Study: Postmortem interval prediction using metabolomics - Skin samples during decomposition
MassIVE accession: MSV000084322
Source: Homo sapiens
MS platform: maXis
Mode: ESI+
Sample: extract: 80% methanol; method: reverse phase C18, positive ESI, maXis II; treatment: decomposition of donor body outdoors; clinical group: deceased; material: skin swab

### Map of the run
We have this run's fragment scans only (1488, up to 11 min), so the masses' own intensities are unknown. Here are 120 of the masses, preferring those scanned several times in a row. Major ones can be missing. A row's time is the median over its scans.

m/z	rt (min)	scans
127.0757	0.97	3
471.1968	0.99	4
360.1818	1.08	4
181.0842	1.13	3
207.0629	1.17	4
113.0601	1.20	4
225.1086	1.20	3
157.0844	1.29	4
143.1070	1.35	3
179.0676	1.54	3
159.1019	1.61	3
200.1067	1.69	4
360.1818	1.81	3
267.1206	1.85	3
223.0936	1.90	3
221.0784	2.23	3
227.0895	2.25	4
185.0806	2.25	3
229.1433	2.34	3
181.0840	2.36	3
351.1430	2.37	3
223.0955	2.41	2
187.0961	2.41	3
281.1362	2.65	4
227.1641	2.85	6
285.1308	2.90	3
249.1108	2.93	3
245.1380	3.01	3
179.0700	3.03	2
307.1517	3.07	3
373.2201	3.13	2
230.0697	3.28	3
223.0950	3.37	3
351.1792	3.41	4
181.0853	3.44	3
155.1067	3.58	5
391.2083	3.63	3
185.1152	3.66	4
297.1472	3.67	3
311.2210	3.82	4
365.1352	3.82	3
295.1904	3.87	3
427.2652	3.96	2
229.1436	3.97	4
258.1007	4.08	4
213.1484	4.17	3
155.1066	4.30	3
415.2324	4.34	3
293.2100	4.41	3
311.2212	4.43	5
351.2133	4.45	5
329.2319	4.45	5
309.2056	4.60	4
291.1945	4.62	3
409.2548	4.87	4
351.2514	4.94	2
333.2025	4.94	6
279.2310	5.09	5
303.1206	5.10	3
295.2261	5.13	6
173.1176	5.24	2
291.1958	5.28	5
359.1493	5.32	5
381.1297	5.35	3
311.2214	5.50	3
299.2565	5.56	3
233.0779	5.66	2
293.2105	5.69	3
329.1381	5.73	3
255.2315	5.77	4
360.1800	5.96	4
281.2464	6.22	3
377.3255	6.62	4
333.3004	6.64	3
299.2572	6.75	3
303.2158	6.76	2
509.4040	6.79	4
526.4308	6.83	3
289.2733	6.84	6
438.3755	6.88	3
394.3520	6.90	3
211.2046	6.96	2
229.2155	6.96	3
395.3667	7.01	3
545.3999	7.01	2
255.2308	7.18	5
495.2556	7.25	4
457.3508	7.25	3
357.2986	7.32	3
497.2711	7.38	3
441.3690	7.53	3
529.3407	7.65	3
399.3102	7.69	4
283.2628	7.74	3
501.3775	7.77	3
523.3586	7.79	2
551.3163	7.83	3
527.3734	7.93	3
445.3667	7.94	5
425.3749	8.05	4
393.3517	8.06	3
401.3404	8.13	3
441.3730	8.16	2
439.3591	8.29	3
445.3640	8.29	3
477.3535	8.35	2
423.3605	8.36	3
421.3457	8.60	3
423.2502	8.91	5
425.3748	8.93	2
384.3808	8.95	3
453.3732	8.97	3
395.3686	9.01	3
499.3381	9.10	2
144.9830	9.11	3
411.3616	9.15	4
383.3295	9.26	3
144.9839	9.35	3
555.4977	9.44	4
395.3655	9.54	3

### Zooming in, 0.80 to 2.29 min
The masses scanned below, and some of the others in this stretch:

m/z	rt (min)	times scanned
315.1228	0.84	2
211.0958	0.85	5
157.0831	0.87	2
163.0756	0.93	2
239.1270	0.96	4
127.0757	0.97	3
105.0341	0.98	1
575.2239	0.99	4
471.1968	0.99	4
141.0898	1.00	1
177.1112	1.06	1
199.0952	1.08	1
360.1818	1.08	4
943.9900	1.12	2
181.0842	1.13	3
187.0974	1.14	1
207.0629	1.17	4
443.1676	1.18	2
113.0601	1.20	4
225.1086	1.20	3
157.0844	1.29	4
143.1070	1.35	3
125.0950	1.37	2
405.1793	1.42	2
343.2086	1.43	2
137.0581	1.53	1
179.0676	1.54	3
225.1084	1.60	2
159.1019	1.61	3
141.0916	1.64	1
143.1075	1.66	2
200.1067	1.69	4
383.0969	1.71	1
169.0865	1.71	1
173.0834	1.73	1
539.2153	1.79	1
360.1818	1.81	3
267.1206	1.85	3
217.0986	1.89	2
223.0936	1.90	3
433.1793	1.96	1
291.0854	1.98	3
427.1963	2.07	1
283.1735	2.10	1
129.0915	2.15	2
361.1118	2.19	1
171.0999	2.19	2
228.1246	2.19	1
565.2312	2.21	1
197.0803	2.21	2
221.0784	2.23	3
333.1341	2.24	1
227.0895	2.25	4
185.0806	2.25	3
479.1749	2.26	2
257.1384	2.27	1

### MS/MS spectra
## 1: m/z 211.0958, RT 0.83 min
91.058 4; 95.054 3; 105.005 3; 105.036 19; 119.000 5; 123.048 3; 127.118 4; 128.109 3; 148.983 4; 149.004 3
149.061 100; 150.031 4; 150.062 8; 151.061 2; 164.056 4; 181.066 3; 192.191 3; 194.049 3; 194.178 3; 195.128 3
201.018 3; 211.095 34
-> Likely 2-(2-Hydroxyethoxy)ethyl benzoate, O=C(OCCOCCO)c1ccccc1 (C11H14O4, [M+H]+). Estimated probability 0.77. Likely class: Benzene and substituted derivatives. This scan alone may not settle the call.
Structure candidates for C11H14O4 [M+H]+, most likely first:
- 2-(2-Hydroxyethoxy)ethyl benzoate, O=C(OCCOCCO)c1ccccc1 (0.77)
- not listed (0.23)
Peaks:
- 211.095 C11H15O4+ (precursor)
- 149.061 C9H9O2+ (piece *CCOC(=O)c1ccccc1)

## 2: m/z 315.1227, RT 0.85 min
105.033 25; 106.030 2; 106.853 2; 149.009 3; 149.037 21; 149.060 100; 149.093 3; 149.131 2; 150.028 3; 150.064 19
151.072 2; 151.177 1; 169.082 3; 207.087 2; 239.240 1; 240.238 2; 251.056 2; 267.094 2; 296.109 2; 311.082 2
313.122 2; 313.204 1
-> Likely Diethylene glycol dibenzoate, O=C(OCCOCCOC(=O)c1ccccc1)c1ccccc1 (C18H18O5, [M+H]+). This scan alone may not settle the call. Estimated probability 0.87.
Structure candidates for C18H18O5 [M+H]+, most likely first:
- Diethylene glycol dibenzoate, O=C(OCCOCCOC(=O)c1ccccc1)c1ccccc1 (0.87)
- not listed (0.13)
Peaks:
- 149.060 C9H9O2+ (piece *CCOC(=O)c1ccccc1)
- 105.033 C7H5O+ benzoyl

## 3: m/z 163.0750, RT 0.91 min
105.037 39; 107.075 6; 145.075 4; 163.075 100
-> The ion is C10H11O2+. This scan alone may not settle the call.

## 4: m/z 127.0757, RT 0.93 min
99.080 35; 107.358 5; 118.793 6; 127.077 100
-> Likely formula C7H10O2 ([M+H]+, ion C7H11O2+). This scan alone may not settle the call. Estimated probability 0.78.
Peaks:
- 127.077 C7H11O2+ (precursor)
- 99.080 C6H11O+ loss of CO

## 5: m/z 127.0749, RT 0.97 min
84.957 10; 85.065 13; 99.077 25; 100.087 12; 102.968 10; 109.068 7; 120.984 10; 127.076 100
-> Ion formula probably C7H11O2+. This scan alone may not settle the call.

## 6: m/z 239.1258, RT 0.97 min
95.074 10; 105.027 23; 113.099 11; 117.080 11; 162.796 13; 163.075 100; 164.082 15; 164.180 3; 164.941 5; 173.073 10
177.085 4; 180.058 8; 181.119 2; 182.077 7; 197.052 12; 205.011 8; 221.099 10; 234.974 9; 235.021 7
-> Likely formula C13H18O4 ([M+H]+, ion C13H19O4+). Estimated probability 0.93. Likely class: Benzene and substituted derivatives. This scan alone may not settle the call.
Peaks:
- 163.075 C10H11O2+ loss of C3H8O2

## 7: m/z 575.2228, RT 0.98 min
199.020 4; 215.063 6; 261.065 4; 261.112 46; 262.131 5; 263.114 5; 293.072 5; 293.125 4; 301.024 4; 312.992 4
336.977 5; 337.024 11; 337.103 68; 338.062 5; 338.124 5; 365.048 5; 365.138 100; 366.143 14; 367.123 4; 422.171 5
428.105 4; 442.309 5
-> Likely formula C31H36O9 ([M+Na]+, ion C31H36NaO9+). Estimated probability 0.75.
Peaks:
- 337.103 C18H18NaO5+
- 293.125 C12H21O8+

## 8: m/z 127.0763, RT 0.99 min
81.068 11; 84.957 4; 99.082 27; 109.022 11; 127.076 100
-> Ion formula probably C7H11O2+. This scan alone may not settle the call. Estimated probability 0.86.
Structure candidates for C7H10O2 [M+H]+, most likely first:
- CCC1=C(O)C(=O)CC1 (0.20)
- 3-methyl-4-oxohex-2-enal, CCC(=O)C(C)=CC=O (0.12)
- CC1CC(C)C(=O)C1=O (0.07)
- not listed (0.61)
Peaks:
- 127.076 C7H11O2+ (precursor)
- 99.082 C6H11O+ loss of CO
- 81.068 C6H9+ loss of CH2O2

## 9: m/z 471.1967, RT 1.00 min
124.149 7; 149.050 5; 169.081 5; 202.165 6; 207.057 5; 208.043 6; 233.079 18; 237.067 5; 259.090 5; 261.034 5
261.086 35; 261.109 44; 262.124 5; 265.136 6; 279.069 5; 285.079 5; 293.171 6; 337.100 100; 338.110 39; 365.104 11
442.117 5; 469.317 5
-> Likely formula C24H32O8 ([M+Na]+, ion C24H32NaO8+). This scan alone may not settle the call. Estimated probability 0.76.
Peaks:
- 293.171 C15H26NaO4+
- 285.079 C16H13O5+
- 261.109 C13H18NaO4+
- 261.086 C16H14NaO2+

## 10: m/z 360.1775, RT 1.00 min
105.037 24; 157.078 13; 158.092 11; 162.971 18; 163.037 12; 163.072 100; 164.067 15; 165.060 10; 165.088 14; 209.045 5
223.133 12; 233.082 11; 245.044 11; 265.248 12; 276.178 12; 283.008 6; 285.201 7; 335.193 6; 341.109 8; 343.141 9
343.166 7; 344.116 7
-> Ion formula probably C20H26NO5+. This scan alone may not settle the call. Some main peaks are unassigned, so the spectrum may be mixed.

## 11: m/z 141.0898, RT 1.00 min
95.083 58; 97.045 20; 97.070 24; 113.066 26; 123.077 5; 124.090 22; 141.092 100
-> The ion is C8H13O2+. This scan alone may not settle the call.

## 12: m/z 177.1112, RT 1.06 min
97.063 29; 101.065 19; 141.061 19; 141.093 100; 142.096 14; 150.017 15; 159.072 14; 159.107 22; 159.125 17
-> The ion is C8H17O4+. This scan alone may not settle the call. Some main peaks are unassigned, so the spectrum may be mixed.

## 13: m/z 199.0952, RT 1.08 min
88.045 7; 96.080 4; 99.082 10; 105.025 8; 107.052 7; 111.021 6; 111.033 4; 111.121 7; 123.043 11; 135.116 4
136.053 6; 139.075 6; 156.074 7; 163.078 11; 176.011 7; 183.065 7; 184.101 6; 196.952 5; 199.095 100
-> Ion formula probably C10H15O4+. This scan alone may not settle the call.

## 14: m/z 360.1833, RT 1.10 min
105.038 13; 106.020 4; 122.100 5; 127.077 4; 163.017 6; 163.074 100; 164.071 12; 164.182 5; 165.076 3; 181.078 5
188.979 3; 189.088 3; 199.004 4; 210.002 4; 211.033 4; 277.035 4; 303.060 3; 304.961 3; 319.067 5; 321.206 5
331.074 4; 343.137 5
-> Tentatively Di(propylene glycol) dibenzoate, CC(COCC(C)OC(=O)c1ccccc1)OC(=O)c1ccccc1 (C20H22O5, [M+NH4]+). Estimated probability 0.53. Likely class: Benzene and substituted derivatives. This scan alone may not settle the call.
Structure candidates for C20H22O5 [M+NH4]+, most likely first:
- Di(propylene glycol) dibenzoate, CC(COCC(C)OC(=O)c1ccccc1)OC(=O)c1ccccc1 (0.53)
- 2-(2-benzoyloxypropoxy)propyl benzoate, CC(COC(=O)c1ccccc1)OCC(C)OC(=O)c1ccccc1 (0.09)
- 2-(1-benzoyloxypropan-2-yloxy)propyl benzoate, CC(COC(=O)c1ccccc1)OC(C)COC(=O)c1ccccc1 (0.04)
- 3-(3-benzoyloxypropoxy)propyl benzoate, O=C(OCCCOCCCOC(=O)c1ccccc1)c1ccccc1 (0.03)
- not listed (0.31)
Peaks:
- 164.071 C9H10NO2+
- 163.074 C10H11O2+

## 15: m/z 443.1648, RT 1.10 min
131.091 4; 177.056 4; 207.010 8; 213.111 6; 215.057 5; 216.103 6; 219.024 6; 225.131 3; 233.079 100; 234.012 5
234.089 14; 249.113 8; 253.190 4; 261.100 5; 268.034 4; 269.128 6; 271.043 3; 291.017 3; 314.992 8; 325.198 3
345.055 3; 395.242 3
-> The ion is C22H28NaO8+. This scan alone may not settle the call. Estimated probability 0.96.
Peaks:
- 261.100 C11H17O7+
- 249.113 C14H17O4+
- 215.057 C9H11O6+

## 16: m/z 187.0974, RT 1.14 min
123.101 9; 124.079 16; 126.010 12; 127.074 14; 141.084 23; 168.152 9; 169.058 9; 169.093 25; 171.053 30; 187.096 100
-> Ion formula probably C9H15O4+. This scan alone may not settle the call.

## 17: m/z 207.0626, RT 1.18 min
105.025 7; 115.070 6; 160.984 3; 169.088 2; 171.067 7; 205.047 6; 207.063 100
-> Ion formula probably C9H12NaO4+. This scan alone may not settle the call.

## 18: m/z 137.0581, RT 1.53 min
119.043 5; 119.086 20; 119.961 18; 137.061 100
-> Ion formula probably C8H9O2+. This scan alone may not settle the call.

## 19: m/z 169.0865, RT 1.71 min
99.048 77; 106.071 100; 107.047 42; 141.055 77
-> Ion formula probably C9H13O3+. This scan alone may not settle the call.

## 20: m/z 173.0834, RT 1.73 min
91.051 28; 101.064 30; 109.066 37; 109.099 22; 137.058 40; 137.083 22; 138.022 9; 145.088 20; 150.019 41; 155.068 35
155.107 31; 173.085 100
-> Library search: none. No formula scored well. Mass differences fit CO to 145.088. Low-mass fragments fit 109.066 C7H9O+.

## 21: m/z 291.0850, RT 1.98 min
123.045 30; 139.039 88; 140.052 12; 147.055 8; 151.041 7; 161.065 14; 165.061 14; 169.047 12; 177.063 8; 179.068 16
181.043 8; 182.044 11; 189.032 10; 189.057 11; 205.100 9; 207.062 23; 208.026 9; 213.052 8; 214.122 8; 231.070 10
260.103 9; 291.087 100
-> The ion is C15H15O6+. Estimated probability 0.99. Likely class: Flavonoids.
Structure candidates for C15H14O6 [M+H]+, most likely first:
- epicatechin, Oc1cc(O)c2c(c1)OC(c1ccc(O)c(O)c1)C(O)C2 (0.10)
- 3`,4,4`,5,7-Pentahydroxyflavan, Oc1cc(O)c2c(c1)OC(c1ccc(O)c(O)c1)CC2O (0.06)
- not listed (0.84)
Peaks:
- 291.087 C15H15O6+ (precursor)
- 189.057 C11H9O3+
- 139.039 C7H7O3+
- 123.045 C7H7O2+

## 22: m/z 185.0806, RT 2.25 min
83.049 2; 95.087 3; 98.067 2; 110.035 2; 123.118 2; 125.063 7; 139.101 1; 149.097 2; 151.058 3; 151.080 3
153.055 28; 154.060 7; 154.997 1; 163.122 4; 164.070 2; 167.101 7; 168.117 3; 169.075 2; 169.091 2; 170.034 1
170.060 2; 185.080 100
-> The ion is C9H13O4+. May be an in-source fragment. Estimated probability 0.96.
Peaks:
- 185.080 C9H13O4+ (precursor)
- 153.055 C8H9O3+ loss of CH4O
- 95.087 C7H11+ loss of C2H2O4
- 83.049 C5H7O+

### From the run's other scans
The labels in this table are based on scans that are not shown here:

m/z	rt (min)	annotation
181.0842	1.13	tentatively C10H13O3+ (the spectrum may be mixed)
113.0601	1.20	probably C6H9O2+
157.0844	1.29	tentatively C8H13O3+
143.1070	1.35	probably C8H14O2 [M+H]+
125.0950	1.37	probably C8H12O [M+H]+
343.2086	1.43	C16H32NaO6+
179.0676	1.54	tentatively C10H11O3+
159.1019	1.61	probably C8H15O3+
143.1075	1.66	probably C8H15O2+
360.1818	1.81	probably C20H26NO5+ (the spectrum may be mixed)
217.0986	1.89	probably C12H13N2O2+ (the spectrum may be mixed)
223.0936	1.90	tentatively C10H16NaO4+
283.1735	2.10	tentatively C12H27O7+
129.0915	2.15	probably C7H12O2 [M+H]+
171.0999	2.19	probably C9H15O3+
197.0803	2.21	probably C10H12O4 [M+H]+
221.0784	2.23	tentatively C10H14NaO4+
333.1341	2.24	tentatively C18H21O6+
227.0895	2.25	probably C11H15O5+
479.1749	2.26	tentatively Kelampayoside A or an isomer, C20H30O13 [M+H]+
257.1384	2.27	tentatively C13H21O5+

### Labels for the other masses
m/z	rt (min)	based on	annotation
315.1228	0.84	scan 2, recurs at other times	likely Diethylene glycol dibenzoate, C18H18O5 [M+H]+, usually a lab contaminant (perhaps background, or a peak's tail)
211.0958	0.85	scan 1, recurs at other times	likely 2-(2-Hydroxyethoxy)ethyl benzoate, C11H14O4 [M+H]+, usually a lab contaminant (perhaps background, or a peak's tail)
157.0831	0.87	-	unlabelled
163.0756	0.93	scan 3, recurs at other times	probably C10H11O2+ (perhaps background, or a peak's tail)
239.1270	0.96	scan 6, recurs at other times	probably C13H18O4 [M+H]+ (perhaps background, or a peak's tail)
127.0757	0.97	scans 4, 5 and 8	probably C7H10O2 [M+H]+
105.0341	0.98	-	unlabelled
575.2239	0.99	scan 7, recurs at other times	probably C31H36O9 [M+Na]+ (perhaps background, or a peak's tail)
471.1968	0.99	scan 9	probably C24H32O8 [M+Na]+
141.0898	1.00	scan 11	probably C8H13O2+
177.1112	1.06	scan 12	probably C8H17O4+ (the spectrum may be mixed)
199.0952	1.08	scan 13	tentatively C10H15O4+
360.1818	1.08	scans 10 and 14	tentatively Di(propylene glycol) dibenzoate, C20H22O5 [M+NH4]+, usually a lab contaminant
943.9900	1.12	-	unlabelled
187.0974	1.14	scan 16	tentatively C9H15O4+
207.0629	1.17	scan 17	tentatively C9H12NaO4+
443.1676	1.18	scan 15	probably C22H28NaO8+
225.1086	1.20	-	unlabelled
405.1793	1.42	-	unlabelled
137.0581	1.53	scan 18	tentatively C8H9O2+
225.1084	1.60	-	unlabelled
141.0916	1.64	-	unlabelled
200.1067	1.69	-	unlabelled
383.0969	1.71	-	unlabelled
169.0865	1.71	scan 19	tentatively C9H13O3+
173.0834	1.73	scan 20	unlabelled
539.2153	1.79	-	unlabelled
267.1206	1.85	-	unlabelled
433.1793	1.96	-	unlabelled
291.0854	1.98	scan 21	C15H15O6+
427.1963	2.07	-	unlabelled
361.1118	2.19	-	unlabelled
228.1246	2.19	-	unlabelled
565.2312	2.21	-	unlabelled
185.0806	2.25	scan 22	C9H13O4+